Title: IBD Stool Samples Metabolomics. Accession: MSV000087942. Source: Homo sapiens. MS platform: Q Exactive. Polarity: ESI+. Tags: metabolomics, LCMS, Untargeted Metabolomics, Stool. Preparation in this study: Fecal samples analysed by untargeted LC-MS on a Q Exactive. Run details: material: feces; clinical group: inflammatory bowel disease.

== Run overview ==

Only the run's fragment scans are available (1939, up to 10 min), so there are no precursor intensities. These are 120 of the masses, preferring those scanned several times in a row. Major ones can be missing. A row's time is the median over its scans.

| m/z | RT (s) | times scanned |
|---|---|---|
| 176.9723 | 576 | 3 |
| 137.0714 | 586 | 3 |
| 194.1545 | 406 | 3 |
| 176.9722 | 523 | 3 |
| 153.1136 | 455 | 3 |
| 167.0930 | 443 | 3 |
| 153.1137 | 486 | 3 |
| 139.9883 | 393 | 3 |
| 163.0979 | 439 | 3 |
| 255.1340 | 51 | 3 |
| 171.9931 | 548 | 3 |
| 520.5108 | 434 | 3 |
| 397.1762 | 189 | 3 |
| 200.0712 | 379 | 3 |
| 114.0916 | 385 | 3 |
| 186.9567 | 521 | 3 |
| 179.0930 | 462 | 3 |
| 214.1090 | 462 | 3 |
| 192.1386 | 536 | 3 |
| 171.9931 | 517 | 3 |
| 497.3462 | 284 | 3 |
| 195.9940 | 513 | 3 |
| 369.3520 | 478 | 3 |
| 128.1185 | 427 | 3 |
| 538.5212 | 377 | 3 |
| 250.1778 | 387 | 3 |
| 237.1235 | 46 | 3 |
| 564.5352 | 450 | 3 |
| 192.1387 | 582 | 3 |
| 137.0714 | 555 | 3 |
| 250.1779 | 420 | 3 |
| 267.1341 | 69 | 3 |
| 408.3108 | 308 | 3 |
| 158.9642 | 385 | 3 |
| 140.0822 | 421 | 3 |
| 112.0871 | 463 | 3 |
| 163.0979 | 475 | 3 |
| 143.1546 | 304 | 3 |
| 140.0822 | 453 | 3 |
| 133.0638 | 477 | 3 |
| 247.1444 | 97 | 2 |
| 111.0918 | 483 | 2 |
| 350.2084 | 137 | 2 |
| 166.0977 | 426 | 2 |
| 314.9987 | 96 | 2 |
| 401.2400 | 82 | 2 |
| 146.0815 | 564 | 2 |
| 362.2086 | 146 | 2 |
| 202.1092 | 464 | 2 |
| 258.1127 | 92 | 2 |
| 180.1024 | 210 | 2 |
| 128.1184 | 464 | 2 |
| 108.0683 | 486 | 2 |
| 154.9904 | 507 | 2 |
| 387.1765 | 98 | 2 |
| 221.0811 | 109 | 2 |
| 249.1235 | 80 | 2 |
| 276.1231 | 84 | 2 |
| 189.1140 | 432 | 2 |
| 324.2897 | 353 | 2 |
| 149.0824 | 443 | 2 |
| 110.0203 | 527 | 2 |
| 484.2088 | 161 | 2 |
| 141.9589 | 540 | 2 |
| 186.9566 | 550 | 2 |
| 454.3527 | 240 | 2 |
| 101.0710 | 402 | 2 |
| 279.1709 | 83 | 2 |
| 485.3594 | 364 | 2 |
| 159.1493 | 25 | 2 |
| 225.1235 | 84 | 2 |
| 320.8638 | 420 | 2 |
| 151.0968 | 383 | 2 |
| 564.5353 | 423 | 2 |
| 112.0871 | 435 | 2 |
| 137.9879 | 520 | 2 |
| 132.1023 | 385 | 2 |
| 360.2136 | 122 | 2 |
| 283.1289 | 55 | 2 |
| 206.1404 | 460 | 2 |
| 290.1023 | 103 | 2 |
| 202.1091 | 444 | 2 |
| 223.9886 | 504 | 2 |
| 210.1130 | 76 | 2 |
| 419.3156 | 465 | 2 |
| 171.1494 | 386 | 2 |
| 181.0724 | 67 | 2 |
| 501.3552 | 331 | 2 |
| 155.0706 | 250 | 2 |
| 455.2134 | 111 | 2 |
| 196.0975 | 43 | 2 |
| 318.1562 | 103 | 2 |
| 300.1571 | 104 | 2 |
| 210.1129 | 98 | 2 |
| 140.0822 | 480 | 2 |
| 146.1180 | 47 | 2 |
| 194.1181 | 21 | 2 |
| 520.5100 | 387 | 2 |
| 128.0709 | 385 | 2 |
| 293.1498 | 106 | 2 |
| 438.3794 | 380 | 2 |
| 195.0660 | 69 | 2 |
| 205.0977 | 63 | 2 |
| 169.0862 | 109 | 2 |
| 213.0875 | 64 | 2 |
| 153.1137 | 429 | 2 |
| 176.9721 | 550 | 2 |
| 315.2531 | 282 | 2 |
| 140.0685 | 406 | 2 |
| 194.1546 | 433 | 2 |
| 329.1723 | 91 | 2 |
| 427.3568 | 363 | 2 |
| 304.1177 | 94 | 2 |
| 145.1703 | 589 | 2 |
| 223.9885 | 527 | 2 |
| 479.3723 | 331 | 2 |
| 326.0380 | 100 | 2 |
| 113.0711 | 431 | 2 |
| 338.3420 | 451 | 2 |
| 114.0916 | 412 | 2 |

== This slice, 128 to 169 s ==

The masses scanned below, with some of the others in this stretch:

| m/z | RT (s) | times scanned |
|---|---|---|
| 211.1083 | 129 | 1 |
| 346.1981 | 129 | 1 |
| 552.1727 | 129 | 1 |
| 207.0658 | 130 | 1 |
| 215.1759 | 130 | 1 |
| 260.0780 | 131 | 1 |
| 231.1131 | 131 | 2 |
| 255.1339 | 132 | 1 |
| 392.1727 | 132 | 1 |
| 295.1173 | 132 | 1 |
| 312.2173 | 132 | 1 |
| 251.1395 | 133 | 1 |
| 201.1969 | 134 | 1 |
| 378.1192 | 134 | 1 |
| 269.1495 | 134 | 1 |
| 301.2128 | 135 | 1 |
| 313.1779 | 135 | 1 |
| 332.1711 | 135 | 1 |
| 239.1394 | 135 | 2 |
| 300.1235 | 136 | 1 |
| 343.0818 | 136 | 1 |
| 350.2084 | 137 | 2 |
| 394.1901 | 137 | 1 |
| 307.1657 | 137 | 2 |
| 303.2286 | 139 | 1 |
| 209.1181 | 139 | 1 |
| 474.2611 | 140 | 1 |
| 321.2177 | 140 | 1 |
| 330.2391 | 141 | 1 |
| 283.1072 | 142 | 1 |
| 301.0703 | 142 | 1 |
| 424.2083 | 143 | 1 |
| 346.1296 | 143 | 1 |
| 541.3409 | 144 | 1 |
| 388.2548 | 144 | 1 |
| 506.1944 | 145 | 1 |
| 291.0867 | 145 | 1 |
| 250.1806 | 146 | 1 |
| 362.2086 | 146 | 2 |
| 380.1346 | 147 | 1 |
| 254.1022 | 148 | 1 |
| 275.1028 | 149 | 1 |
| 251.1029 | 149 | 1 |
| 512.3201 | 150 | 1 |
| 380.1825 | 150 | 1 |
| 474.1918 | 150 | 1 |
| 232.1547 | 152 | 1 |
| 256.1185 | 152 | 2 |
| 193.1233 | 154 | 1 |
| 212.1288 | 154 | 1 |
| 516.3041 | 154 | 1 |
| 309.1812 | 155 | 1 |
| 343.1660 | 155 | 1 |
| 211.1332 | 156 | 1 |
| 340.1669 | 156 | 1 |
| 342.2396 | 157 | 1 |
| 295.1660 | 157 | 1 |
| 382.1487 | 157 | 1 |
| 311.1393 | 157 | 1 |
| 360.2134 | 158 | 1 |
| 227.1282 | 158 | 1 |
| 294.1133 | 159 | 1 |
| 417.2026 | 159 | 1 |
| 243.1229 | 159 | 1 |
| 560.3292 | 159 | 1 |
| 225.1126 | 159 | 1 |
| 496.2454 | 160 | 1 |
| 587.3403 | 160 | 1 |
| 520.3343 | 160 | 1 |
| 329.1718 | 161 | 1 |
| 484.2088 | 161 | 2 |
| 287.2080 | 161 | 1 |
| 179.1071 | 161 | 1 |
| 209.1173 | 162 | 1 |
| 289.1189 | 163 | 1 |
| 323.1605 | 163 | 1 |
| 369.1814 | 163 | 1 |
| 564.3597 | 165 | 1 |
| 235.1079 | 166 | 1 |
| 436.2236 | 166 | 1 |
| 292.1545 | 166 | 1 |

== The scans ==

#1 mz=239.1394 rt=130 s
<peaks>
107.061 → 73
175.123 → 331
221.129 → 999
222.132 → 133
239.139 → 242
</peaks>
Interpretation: Likely formula C12H18N2O3 ([M+H]+, ion C12H19N2O3+). Class: Carboxylic acids and derivatives.
Annotated peaks:
239.139 precursor
221.129 C12H17N2O2+ (loss of H2O)
175.123 C11H15N2+ (loss of CH2O2 + H2O)
107.061 C6H7N2+

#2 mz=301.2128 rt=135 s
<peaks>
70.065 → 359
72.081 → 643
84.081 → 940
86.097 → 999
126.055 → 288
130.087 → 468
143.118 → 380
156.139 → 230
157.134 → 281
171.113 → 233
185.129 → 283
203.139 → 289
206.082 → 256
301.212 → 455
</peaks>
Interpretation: Tentative composition C15H29N2O4+. This spectrum alone may not be enough to confirm it.
Annotated peaks:
301.212 precursor
203.139 C9H19N2O3+ (loss of C6H10O)
185.129 C9H17N2O2+
171.113 C8H15N2O2+
157.134 C8H17N2O+
156.139 C9H18NO+
143.118 C7H15N2O+
130.087 C6H12NO2+
126.055 C6H8NO2+
86.097 C5H12N+
84.081 C5H10N+
72.081 C4H10N+
70.065 C4H8N+
Possible structures for C15H28N2O4 [M+H]+ (probability):
5% CCCCCCCC(=O)NC(CCCNC(C)=O)C(=O)O (in silico)
5% CCCCCCCC(=O)NCCCC(NC(C)=O)C(=O)O (in silico)
90% something else

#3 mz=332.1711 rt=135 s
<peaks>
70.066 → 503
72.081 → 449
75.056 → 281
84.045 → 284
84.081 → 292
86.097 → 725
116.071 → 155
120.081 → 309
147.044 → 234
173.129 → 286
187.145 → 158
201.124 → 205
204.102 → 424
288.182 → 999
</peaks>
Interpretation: Tentative formulas, best first: C15H26NO7+ 0.36. Mass differences fit CO2 to 288.182. Low-mass fragments fit 173.129 C8H17N2O2+, 120.081 C8H10N+, 116.071 C5H10NO2+, 86.097 C5H12N+, 84.081 C5H10N+, 84.045 C4H6NO+, 75.056 C2H7N2O+, 72.081 C4H10N+, 70.066 C4H8N+.

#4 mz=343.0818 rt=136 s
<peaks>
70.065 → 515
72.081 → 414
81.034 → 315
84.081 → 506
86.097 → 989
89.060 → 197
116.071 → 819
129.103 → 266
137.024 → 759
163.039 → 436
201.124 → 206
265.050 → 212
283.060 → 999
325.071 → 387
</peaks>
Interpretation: Tentative formulas, best first: C10H21N2O7P2+ 0.19. Mass differences fit H2O to 325.071, C2H4O2 to 283.060. Low-mass fragments fit 129.103 C6H13N2O+, 116.071 C5H10NO2+, 89.060 C4H9O2+, 86.097 C5H12N+, 84.081 C5H10N+, 81.034 C5H5O+, 72.081 C4H10N+, 70.065 C4H8N+.

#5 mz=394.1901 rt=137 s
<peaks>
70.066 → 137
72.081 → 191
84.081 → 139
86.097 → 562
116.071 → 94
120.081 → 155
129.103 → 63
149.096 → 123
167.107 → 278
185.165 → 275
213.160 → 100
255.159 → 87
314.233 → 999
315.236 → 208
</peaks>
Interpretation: Mass differences fit SO3 to 314.233. Low-mass fragments fit 149.096 C10H13O+, 129.103 C6H13N2O+, 120.081 C8H10N+, 116.071 C5H10NO2+, 86.097 C5H12N+, 84.081 C5H10N+, 72.081 C4H10N+, 70.066 C4H8N+.

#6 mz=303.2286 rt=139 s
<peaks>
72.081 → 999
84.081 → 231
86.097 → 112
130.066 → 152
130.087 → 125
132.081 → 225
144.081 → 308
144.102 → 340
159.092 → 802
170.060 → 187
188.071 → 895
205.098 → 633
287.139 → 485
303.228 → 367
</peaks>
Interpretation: Likely formula C15H30N2O4 ([M+H]+, ion C15H31N2O4+). Class: Carboxylic acids and derivatives.
Annotated peaks:
303.228 precursor
159.092 C10H11N2+
144.102 C7H14NO2+
144.081 C10H10N+
132.081 C9H10N+
130.087 C6H12NO2+
130.066 C9H8N+
86.097 C5H12N+
84.081 C5H10N+
72.081 C4H10N+

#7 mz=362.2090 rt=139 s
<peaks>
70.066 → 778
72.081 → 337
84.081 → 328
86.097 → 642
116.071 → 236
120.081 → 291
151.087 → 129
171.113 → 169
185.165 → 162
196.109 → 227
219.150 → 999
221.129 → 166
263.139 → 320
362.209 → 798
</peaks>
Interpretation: Likely formula C19H27N3O4 ([M+H]+, ion C19H28N3O4+).
Annotated peaks:
362.209 precursor
263.139 C14H19N2O3+ (loss of C5H9NO)
221.129 C12H17N2O2+
219.150 C13H19N2O+
196.109 C9H14N3O2+
185.165 C10H21N2O+
171.113 C8H15N2O2+
151.087 C8H11N2O+
120.081 C8H10N+
116.071 C5H10NO2+
86.097 C5H12N+
84.081 C5H10N+
72.081 C4H10N+
70.066 C4H8N+
Possible structures for C19H27N3O4 [M+H]+ (probability):
33% Val-Phe-Pro, CC(C)C(N)C(=O)NC(Cc1ccccc1)C(=O)N1CCCC1C(=O)O
67% something else

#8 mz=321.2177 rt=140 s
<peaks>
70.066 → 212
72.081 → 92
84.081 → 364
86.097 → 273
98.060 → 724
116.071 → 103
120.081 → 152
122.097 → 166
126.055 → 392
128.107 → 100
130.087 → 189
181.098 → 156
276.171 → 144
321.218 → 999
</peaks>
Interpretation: Tentative composition C18H29N2O3+.
Annotated peaks:
321.218 precursor
181.098 C9H13N2O2+
130.087 C6H12NO2+
128.107 C7H14NO+
126.055 C6H8NO2+
122.097 C8H12N+
120.081 C8H10N+
116.071 C5H10NO2+
98.060 C5H8NO+
86.097 C5H12N+
84.081 C5H10N+
72.081 C4H10N+
70.066 C4H8N+

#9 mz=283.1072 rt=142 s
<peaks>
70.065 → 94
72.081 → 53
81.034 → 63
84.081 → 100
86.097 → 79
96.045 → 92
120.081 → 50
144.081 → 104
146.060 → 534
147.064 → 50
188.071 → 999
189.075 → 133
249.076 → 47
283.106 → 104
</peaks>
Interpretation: Tentative composition C16H15N2O3+. A better scan would help confirm this.
Annotated peaks:
283.106 precursor
188.071 C11H10NO2+ (loss of C5H5NO)
146.060 C9H8NO+
144.081 C10H10N+
120.081 C8H10N+
96.045 C5H6NO+
81.034 C5H5O+
70.065 C4H8N+
Possible structures for C16H15N2O3 [M]+ (probability):
18% O=C(O)C(Cc1c[nH]c2ccccc12)[n+]1cccc(O)c1 (in silico)
82% something else

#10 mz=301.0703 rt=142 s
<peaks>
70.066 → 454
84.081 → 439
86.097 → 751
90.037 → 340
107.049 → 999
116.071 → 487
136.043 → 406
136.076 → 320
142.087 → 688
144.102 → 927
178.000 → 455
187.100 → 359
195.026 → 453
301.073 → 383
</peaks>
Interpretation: Tentative formulas, best first: C8H17N2O8S+ 0.23. Low-mass fragments fit 144.102 C7H14NO2+, 142.087 C7H12NO2+, 136.076 C8H10NO+, 116.071 C5H10NO2+, 107.049 C7H7O+, 86.097 C5H12N+, 84.081 C5H10N+, 70.066 C4H8N+.

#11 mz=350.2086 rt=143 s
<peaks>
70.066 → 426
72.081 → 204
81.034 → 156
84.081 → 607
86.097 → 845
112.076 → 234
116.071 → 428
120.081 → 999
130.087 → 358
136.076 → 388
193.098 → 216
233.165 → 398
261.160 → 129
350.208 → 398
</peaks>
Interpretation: Likely formula C18H27N3O4 ([M+H]+, ion C18H28N3O4+). A better scan would help confirm this.
Annotated peaks:
350.208 precursor
261.160 C15H21N2O2+ (loss of C3H7NO2)
233.165 C14H21N2O+
193.098 C10H13N2O2+
136.076 C8H10NO+
130.087 C6H12NO2+
120.081 C8H10N+
116.071 C5H10NO2+
112.076 C6H10NO+
86.097 C5H12N+
84.081 C5H10N+
81.034 C5H5O+
72.081 C4H10N+
70.066 C4H8N+

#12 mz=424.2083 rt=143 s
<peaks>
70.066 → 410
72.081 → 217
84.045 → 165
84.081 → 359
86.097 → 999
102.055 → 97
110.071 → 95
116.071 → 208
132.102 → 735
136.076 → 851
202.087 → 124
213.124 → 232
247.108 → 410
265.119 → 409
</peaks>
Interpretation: [M+H]+ of C20H29N3O7; a weak lead is Glu-Leu-Tyr, CC(C)CC(NC(=O)C(N)CCC(=O)O)C(=O)NC(Cc1ccc(O)cc1)C(=O)O or something close to it. Class: Polypeptides.
Annotated peaks:
265.119 C13H17N2O4+
247.108 C13H15N2O3+
213.124 C10H17N2O3+
202.087 C12H12NO2+
136.076 C8H10NO+
132.102 C6H14NO2+
116.071 C5H10NO2+
110.071 C5H8N3+
102.055 C4H8NO2+
86.097 C5H12N+
84.081 C5H10N+
84.045 C4H6NO+
72.081 C4H10N+
70.066 C4H8N+

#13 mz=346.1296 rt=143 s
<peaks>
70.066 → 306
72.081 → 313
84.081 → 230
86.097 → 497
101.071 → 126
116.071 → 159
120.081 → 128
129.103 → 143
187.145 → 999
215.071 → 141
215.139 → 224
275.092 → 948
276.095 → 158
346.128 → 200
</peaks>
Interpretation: Tentative formulas, best first: C16H22ClN3NaO2+ 0.11. Low-mass fragments fit 129.103 C6H13N2O+, 120.081 C8H10N+, 116.071 C5H10NO2+, 101.071 C4H9N2O+, 86.097 C5H12N+, 84.081 C5H10N+, 72.081 C4H10N+, 70.066 C4H8N+.

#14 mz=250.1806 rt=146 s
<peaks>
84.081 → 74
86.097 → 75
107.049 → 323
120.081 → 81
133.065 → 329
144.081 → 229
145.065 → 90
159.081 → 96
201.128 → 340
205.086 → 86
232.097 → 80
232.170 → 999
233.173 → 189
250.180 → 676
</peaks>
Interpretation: [M+H]+ of C15H23NO2, probably N,O-Didesvenlafaxine, CNCC(c1ccc(O)cc1)C1(O)CCCCC1.
Annotated peaks:
250.180 precursor
232.170 C15H22NO+ (loss of H2O)
201.128 C14H17O+
133.065 C9H9O+
120.081 C8H10N+
107.049 C7H7O+
86.097 C5H12N+
84.081 C5H10N+
Possible structures for C15H23NO2 [M+H]+ (probability):
76% N,O-Didesvenlafaxine, CNCC(c1ccc(O)cc1)C1(O)CCCCC1
4% CNCC1(C)CCCCC1(O)c1cccc(O)c1
20% something else

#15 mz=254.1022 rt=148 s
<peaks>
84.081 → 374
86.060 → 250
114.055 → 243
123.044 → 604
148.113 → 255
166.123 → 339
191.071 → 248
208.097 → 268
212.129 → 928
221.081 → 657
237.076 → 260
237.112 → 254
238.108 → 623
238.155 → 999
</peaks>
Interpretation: Tentative composition C12H16NO5+.
Annotated peaks:
237.076 C12H13O5+ (loss of NH3)
208.097 C11H14NO3+ (loss of CH2O2)
191.071 C11H11O3+ (loss of CH5NO2)
166.123 C10H16NO+ (loss of C2O4)
148.113 C10H14N+
123.044 C7H7O2+
114.055 C5H8NO2+
86.060 C4H8NO+
84.081 C5H10N+

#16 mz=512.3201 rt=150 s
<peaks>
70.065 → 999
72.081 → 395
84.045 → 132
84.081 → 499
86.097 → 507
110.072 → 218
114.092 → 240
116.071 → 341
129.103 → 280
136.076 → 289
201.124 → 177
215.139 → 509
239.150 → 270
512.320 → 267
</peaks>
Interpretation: Likely formula C23H41N7O6 ([M+H]+, ion C23H42N7O6+). Class: Carboxylic acids and derivatives. A better scan would help confirm this.
Annotated peaks:
512.320 precursor
215.139 C10H19N2O3+
201.124 C9H17N2O3+
136.076 C8H10NO+
129.103 C6H13N2O+
116.071 C5H10NO2+
114.092 C6H12NO+
110.072 C5H8N3+
86.097 C5H12N+
84.081 C5H10N+
84.045 C4H6NO+
72.081 C4H10N+
70.065 C4H8N+

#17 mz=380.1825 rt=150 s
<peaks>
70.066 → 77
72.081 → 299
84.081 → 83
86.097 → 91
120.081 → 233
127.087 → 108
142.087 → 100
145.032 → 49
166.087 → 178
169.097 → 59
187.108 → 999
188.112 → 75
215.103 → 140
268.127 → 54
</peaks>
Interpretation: [M+H]+ of C18H25N3O6; a weak lead is Asp-Val-Phe, CC(C)C(NC(=O)C(N)CC(=O)O)C(=O)NC(Cc1ccccc1)C(=O)O or something close to it. Class: Polypeptides.
Annotated peaks:
215.103 C9H15N2O4+
187.108 C8H15N2O3+
169.097 C8H13N2O2+
166.087 C9H12NO2+
142.087 C7H12NO2+
127.087 C6H11N2O+
120.081 C8H10N+
86.097 C5H12N+
84.081 C5H10N+
72.081 C4H10N+
70.066 C4H8N+

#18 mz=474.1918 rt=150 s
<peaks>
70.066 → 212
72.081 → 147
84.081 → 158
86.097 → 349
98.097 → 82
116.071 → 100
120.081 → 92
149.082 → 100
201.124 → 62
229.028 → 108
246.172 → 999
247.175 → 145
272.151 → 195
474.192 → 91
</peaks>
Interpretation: Low-mass fragments fit 149.082 C7H9N4+, 120.081 C8H10N+, 116.071 C5H10NO2+, 98.097 C6H12N+, 86.097 C5H12N+, 84.081 C5H10N+, 72.081 C4H10N+, 70.066 C4H8N+.

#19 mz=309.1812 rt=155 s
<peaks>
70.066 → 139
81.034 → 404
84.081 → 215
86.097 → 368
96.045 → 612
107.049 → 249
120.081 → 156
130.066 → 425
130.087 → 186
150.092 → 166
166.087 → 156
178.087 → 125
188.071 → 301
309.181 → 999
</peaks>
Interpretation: Likely formula C16H24N2O4 ([M+H]+, ion C16H25N2O4+).
Annotated peaks:
309.181 precursor
178.087 C10H12NO2+
166.087 C9H12NO2+
150.092 C9H12NO+
130.087 C6H12NO2+
130.066 C9H8N+
120.081 C8H10N+
107.049 C7H7O+
96.045 C5H6NO+
86.097 C5H12N+
84.081 C5H10N+
81.034 C5H5O+
70.066 C4H8N+

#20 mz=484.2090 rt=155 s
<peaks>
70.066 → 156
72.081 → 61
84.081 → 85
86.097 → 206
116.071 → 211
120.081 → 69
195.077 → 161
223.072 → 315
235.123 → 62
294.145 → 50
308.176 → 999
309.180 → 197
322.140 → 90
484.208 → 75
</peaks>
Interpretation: Tentative composition C25H30N3O7+.
Annotated peaks:
484.208 precursor
322.140 C15H20N3O5+
308.176 C19H22N3O+
294.145 C14H20N3O4+
235.123 C16H15N2+
223.072 C10H11N2O4+
195.077 C9H11N2O3+
120.081 C8H10N+
116.071 C5H10NO2+
86.097 C5H12N+
84.081 C5H10N+
72.081 C4H10N+
70.066 C4H8N+

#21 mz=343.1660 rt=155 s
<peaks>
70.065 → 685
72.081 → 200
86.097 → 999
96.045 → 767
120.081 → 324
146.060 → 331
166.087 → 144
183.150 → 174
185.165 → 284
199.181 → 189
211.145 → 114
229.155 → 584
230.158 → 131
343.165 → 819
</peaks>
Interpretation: Tentative formulas, best first: C19H23N2O4+ 0.53. If right, neutral C19H22N2O4, [M+H]+. If C19H23N2O4+: assigned product ions: 211.145 C11H19N2O2+, 166.087 C9H12NO2+, 146.060 C9H8NO+, 120.081 C8H10N+, 96.045 C5H6NO+, 86.097 C5H12N+, 72.081 C4H10N+, 70.065 C4H8N+.

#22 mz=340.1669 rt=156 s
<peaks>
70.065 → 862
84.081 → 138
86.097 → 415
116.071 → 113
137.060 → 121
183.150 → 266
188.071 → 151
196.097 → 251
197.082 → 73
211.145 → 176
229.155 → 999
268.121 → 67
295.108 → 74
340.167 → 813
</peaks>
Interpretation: Low-mass fragments fit 116.071 C5H10NO2+, 86.097 C5H12N+, 84.081 C5H10N+, 70.065 C4H8N+.

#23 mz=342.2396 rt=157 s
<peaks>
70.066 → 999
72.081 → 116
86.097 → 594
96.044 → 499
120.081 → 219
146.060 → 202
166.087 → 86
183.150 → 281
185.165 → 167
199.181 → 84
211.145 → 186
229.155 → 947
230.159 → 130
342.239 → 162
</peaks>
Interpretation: Likely formula C17H31N3O4 ([M+H]+, ion C17H32N3O4+). Class: Carboxylic acids and derivatives.
Annotated peaks:
342.239 precursor
229.155 C11H21N2O3+
211.145 C11H19N2O2+
199.181 C11H23N2O+
185.165 C10H21N2O+
183.150 C10H19N2O+
166.087 C9H12NO2+
146.060 C9H8NO+
120.081 C8H10N+
96.044 C5H6NO+
86.097 C5H12N+
72.081 C4H10N+
70.066 C4H8N+
Possible structures for C17H31N3O4 [M+H]+ (probability):
13% diprotin A, CCC(C)C(N)C(=O)N1CCCC1C(=O)NC(C(=O)O)C(C)CC
5% Ile-Leu-Pro, CCC(C)C(N)C(=O)NC(CC(C)C)C(=O)N1CCCC1C(=O)O
4% Ile-Ile-Pro, CCC(C)C(N)C(=O)NC(C(=O)N1CCCC1C(=O)O)C(C)CC
78% something else

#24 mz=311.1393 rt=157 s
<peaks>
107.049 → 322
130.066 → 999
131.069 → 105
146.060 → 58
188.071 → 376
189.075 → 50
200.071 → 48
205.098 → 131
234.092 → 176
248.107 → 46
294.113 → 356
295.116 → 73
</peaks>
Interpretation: [M+H]+ of C18H18N2O3; a weak lead is O=C(O)C(Cc1c[nH]c2ccccc12)NCc1ccc(O)cc1 or something close to it.
Annotated peaks:
294.113 C18H16NO3+ (loss of NH3)
248.107 C17H14NO+ (loss of CH5NO2)
234.092 C16H12NO+ (loss of C2H7NO2)
205.098 C11H13N2O2+
200.071 C12H10NO2+
188.071 C11H10NO2+
146.060 C9H8NO+
130.066 C9H8N+
107.049 C7H7O+
Possible structures for C18H18N2O3 [M+H]+ (probability):
31% O=C(O)C(Cc1c[nH]c2ccccc12)NCc1ccc(O)cc1
69% something else

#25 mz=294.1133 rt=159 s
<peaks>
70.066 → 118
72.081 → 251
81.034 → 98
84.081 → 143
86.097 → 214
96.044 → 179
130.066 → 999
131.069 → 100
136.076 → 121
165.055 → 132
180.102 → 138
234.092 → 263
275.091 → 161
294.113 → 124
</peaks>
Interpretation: Elutes with scan 24, and the two masses fit one molecule, C18H18N2O3, as [M+H]+ there and [M+H-NH3]+ here. That would make the ion C18H16NO3+.
Annotated peaks:
294.113 precursor
234.092 C16H12NO+ (loss of C2H4O2)
165.055 C9H9O3+
136.076 C8H10NO+
130.066 C9H8N+
96.044 C5H6NO+
81.034 C5H5O+
70.066 C4H8N+

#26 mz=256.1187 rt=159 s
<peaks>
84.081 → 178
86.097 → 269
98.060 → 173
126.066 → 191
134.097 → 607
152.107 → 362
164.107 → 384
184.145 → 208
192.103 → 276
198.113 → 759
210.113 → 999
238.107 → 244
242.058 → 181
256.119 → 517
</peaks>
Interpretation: Likely formula C12H17NO5 ([M+H]+, ion C12H18NO5+). Class: Carboxylic acids and derivatives. A better scan would help confirm this.
Annotated peaks:
256.119 precursor
238.107 C12H16NO4+ (loss of H2O)
210.113 C11H16NO3+ (loss of CH2O2)
198.113 C10H16NO3+ (loss of C2H2O2)
192.103 C11H14NO2+ (loss of CH2O2 + H2O)
164.107 C10H14NO+ (loss of C2H4O4)
152.107 C9H14NO+
134.097 C9H12N+
98.060 C5H8NO+
86.097 C5H12N+
84.081 C5H10N+

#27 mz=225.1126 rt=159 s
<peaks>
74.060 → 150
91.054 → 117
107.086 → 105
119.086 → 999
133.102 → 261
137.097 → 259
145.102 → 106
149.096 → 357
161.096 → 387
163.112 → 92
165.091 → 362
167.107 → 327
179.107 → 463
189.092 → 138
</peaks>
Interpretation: Likely formula C12H16O4 ([M+H]+, ion C12H17O4+).
Annotated peaks:
189.092 C12H13O2+ (loss of 2 H2O)
179.107 C11H15O2+ (loss of CH2O2)
167.107 C10H15O2+ (loss of C2H2O2)
165.091 C10H13O2+ (loss of C2H4O2)
163.112 C11H15O+ (loss of CH2O3)
161.096 C11H13O+ (loss of CH2O2 + H2O)
149.096 C10H13O+ (loss of C2H4O3)
145.102 C11H13+ (loss of CH4O4)
137.097 C9H13O+ (loss of C3H4O3)
133.102 C10H13+ (loss of C2H4O4)
119.086 C9H11+
107.086 C8H11+
91.054 C7H7+

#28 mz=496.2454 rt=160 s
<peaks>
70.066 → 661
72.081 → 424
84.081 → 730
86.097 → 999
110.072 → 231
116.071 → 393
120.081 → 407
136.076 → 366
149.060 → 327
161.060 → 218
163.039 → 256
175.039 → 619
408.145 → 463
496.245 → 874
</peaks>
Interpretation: Tentative composition C27H34N3O6+.
Annotated peaks:
496.245 precursor
408.145 C23H22NO6+ (loss of C4H12N2)
175.039 C10H7O3+
163.039 C9H7O3+
161.060 C10H9O2+
149.060 C9H9O2+
136.076 C8H10NO+
120.081 C8H10N+
116.071 C5H10NO2+
110.072 C5H8N3+
86.097 C5H12N+
84.081 C5H10N+
72.081 C4H10N+
70.066 C4H8N+
Possible structures for C27H33N3O6 [M+H]+ (probability):
9% COc1c2ccc(c1OC)Oc1cc(ccc1O)C=CC(=O)NCCCNCCCCNC(=O)C=C2
5% COc1cc2cc(OC)c1C=CC(=O)NCCCCNCCCNC(=O)C=Cc1ccc(O)c(c1)O2
4% COc1cc2ccc1Oc1cc(cc(OC)c1O)C=CC(=O)NCCCCNCCCNC(=O)C=C2 (in silico)
82% something else

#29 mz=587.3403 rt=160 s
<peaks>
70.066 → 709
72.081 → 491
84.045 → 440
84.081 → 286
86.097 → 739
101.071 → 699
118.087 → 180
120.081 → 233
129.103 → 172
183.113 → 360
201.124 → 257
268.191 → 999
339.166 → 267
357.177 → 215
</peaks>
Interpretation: Likely formula C26H46N6O9 ([M+H]+, ion C26H47N6O9+).
Annotated peaks:
357.177 C15H25N4O6+
268.191 C15H26NO3+
201.124 C9H17N2O3+
183.113 C9H15N2O2+
129.103 C6H13N2O+
120.081 C8H10N+
118.087 C5H12NO2+
101.071 C4H9N2O+
86.097 C5H12N+
84.081 C5H10N+
84.045 C4H6NO+
72.081 C4H10N+
70.066 C4H8N+

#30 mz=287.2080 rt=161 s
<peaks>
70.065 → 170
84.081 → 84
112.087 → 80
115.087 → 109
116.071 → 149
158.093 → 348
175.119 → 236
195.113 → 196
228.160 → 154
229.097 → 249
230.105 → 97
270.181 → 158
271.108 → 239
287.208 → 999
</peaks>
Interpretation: Likely formula C13H26N4O3 ([M+H]+, ion C13H27N4O3+). Class: Carboxylic acids and derivatives.
Annotated peaks:
287.208 precursor
270.181 C13H24N3O3+ (loss of NH3)
228.160 C12H22NO3+ (loss of CH5N3)
195.113 C10H15N2O2+
175.119 C6H15N4O2+
158.093 C6H12N3O2+
116.071 C5H10NO2+
115.087 C5H11N2O+
112.087 C5H10N3+
84.081 C5H10N+
70.065 C4H8N+
Possible structures for C13H26N4O3 [M+H]+ (probability):
20% CCCCCCC(=O)NC(CCCNC(=N)N)C(=O)O (in silico)
80% something else

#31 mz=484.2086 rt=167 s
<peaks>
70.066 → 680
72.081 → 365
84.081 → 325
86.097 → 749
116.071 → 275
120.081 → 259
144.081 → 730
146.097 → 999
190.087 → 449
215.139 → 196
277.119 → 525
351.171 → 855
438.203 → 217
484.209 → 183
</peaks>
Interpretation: Tentative composition C25H30N3O7+.
Annotated peaks:
484.209 precursor
438.203 C24H28N3O5+ (loss of CH2O2)
351.171 C21H23N2O3+
277.119 C14H17N2O4+
215.139 C10H19N2O3+
190.087 C11H12NO2+
146.097 C10H12N+
144.081 C10H10N+
120.081 C8H10N+
116.071 C5H10NO2+
86.097 C5H12N+
84.081 C5H10N+
72.081 C4H10N+
70.066 C4H8N+
Possible structures for C25H29N3O7 [M+H]+ (probability):
19% NC(COC(=O)C(CCc1ccccc1)NC1CCc2ccccc2N(CC(=O)O)C1=O)C(=O)O
81% something else

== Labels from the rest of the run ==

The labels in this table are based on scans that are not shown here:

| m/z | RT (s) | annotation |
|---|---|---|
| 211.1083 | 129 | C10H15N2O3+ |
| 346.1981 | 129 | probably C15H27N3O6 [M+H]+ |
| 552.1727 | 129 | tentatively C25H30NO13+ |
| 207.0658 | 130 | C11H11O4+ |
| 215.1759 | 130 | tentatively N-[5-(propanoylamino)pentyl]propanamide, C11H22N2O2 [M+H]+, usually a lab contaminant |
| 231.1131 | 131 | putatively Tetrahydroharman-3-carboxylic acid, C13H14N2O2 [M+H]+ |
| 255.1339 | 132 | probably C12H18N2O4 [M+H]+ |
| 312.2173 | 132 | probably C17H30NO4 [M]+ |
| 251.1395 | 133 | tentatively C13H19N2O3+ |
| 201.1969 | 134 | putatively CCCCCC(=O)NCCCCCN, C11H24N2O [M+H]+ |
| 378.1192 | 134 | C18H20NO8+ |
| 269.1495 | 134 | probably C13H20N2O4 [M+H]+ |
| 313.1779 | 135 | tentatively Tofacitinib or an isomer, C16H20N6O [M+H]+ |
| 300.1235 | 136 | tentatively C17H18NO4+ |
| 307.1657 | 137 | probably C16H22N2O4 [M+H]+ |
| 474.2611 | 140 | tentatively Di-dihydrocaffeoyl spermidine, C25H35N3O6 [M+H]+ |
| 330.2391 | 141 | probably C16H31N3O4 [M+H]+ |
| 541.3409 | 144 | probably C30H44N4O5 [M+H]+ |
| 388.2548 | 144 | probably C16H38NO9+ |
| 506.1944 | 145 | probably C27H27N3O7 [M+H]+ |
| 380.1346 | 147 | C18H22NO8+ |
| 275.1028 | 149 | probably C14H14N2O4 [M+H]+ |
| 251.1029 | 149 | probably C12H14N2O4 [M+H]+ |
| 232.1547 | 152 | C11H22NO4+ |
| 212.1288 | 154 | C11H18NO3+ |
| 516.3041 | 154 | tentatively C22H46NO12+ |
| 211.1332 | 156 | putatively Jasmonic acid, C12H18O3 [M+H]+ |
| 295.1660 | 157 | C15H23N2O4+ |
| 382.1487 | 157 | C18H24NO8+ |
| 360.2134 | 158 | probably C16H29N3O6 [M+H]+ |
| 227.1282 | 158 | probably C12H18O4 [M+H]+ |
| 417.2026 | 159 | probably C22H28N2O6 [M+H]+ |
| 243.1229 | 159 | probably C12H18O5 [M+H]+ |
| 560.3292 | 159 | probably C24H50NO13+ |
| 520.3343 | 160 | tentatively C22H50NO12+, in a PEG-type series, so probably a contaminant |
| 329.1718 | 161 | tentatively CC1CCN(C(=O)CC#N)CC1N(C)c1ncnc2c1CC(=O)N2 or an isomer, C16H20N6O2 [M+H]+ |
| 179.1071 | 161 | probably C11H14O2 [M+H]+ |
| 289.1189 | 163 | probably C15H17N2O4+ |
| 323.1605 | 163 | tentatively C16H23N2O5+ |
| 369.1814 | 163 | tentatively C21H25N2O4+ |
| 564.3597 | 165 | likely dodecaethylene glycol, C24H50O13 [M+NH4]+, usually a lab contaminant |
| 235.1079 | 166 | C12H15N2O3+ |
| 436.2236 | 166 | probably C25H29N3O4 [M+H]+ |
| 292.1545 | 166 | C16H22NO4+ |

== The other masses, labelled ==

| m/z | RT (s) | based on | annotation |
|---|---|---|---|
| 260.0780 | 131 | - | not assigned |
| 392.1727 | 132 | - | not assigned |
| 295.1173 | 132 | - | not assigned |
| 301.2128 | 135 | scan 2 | tentatively C15H29N2O4+ |
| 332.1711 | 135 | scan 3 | not assigned |
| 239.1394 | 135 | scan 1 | probably C12H18N2O3 [M+H]+ |
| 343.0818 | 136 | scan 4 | not assigned |
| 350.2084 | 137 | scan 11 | probably C18H27N3O4 [M+H]+ |
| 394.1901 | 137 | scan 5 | not assigned |
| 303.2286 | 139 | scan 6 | probably C15H30N2O4 [M+H]+ |
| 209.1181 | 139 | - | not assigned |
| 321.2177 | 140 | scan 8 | tentatively C18H29N2O3+ |
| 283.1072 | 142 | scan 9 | tentatively C16H15N2O3+ |
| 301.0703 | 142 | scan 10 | not assigned |
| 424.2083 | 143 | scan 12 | tentatively Glu-Leu-Tyr or an isomer, C20H29N3O7 [M+H]+ |
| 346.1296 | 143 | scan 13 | not assigned |
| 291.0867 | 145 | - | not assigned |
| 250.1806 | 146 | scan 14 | likely N,O-Didesvenlafaxine, C15H23NO2 [M+H]+ |
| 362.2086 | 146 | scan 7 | probably C19H27N3O4 [M+H]+ |
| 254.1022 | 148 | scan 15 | tentatively C12H16NO5+ |
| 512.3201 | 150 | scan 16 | probably C23H41N7O6 [M+H]+ |
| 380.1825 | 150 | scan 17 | tentatively Asp-Val-Phe or an isomer, C18H25N3O6 [M+H]+ |
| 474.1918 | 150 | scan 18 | not assigned |
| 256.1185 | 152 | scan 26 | probably C12H17NO5 [M+H]+ |
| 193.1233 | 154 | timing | probably [M+H-H2O]+ of the molecule that gives 211.1332 (putatively Jasmonic acid) |
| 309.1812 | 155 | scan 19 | probably C16H24N2O4 [M+H]+ |
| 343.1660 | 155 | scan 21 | not assigned |
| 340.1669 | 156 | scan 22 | not assigned |
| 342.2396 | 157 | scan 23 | probably C17H31N3O4 [M+H]+ |
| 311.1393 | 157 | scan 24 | tentatively O=C(O)C(Cc1c[nH]c2ccccc12)NCc1ccc(O)cc1 or an isomer, C18H18N2O3 [M+H]+ |
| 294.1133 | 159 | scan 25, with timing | probably [M+H-NH3]+ of the molecule that gives 311.1393 (tentatively O=C(O)C(Cc1c[nH]c2ccccc12)NCc1ccc(O)cc1 or an isomer) |
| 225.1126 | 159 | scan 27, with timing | probably [M+H-H2O]+ of the molecule that gives 243.1229 (C12H18O5) |
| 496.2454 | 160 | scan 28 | tentatively C27H34N3O6+ |
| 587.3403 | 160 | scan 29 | probably C26H46N6O9 [M+H]+ |
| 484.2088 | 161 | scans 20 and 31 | tentatively C25H30N3O7+ |
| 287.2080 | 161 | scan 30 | probably C13H26N4O3 [M+H]+ |
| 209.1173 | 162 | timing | probably [M+H-H2O]+ of the molecule that gives 227.1282 (C12H18O4) |

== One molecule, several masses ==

- At 156 s, 2 masses probably come from one molecule, putatively Jasmonic acid (C12H18O3): 211.1332 [M+H]+ and 193.1233 [M+H-H2O]+.
- At 157 s, 2 masses probably come from one molecule, tentatively O=C(O)C(Cc1c[nH]c2ccccc12)NCc1ccc(O)cc1 or an isomer (C18H18N2O3): 311.1393 [M+H]+ and 294.1133 [M+H-NH3]+.
- At 158 s, 2 masses probably come from one molecule, C12H18O4: 227.1282 [M+H]+ and 209.1173 [M+H-H2O]+.
- At 159 s, 2 masses probably come from one molecule, C12H18O5: 243.1229 [M+H]+ and 225.1126 [M+H-H2O]+.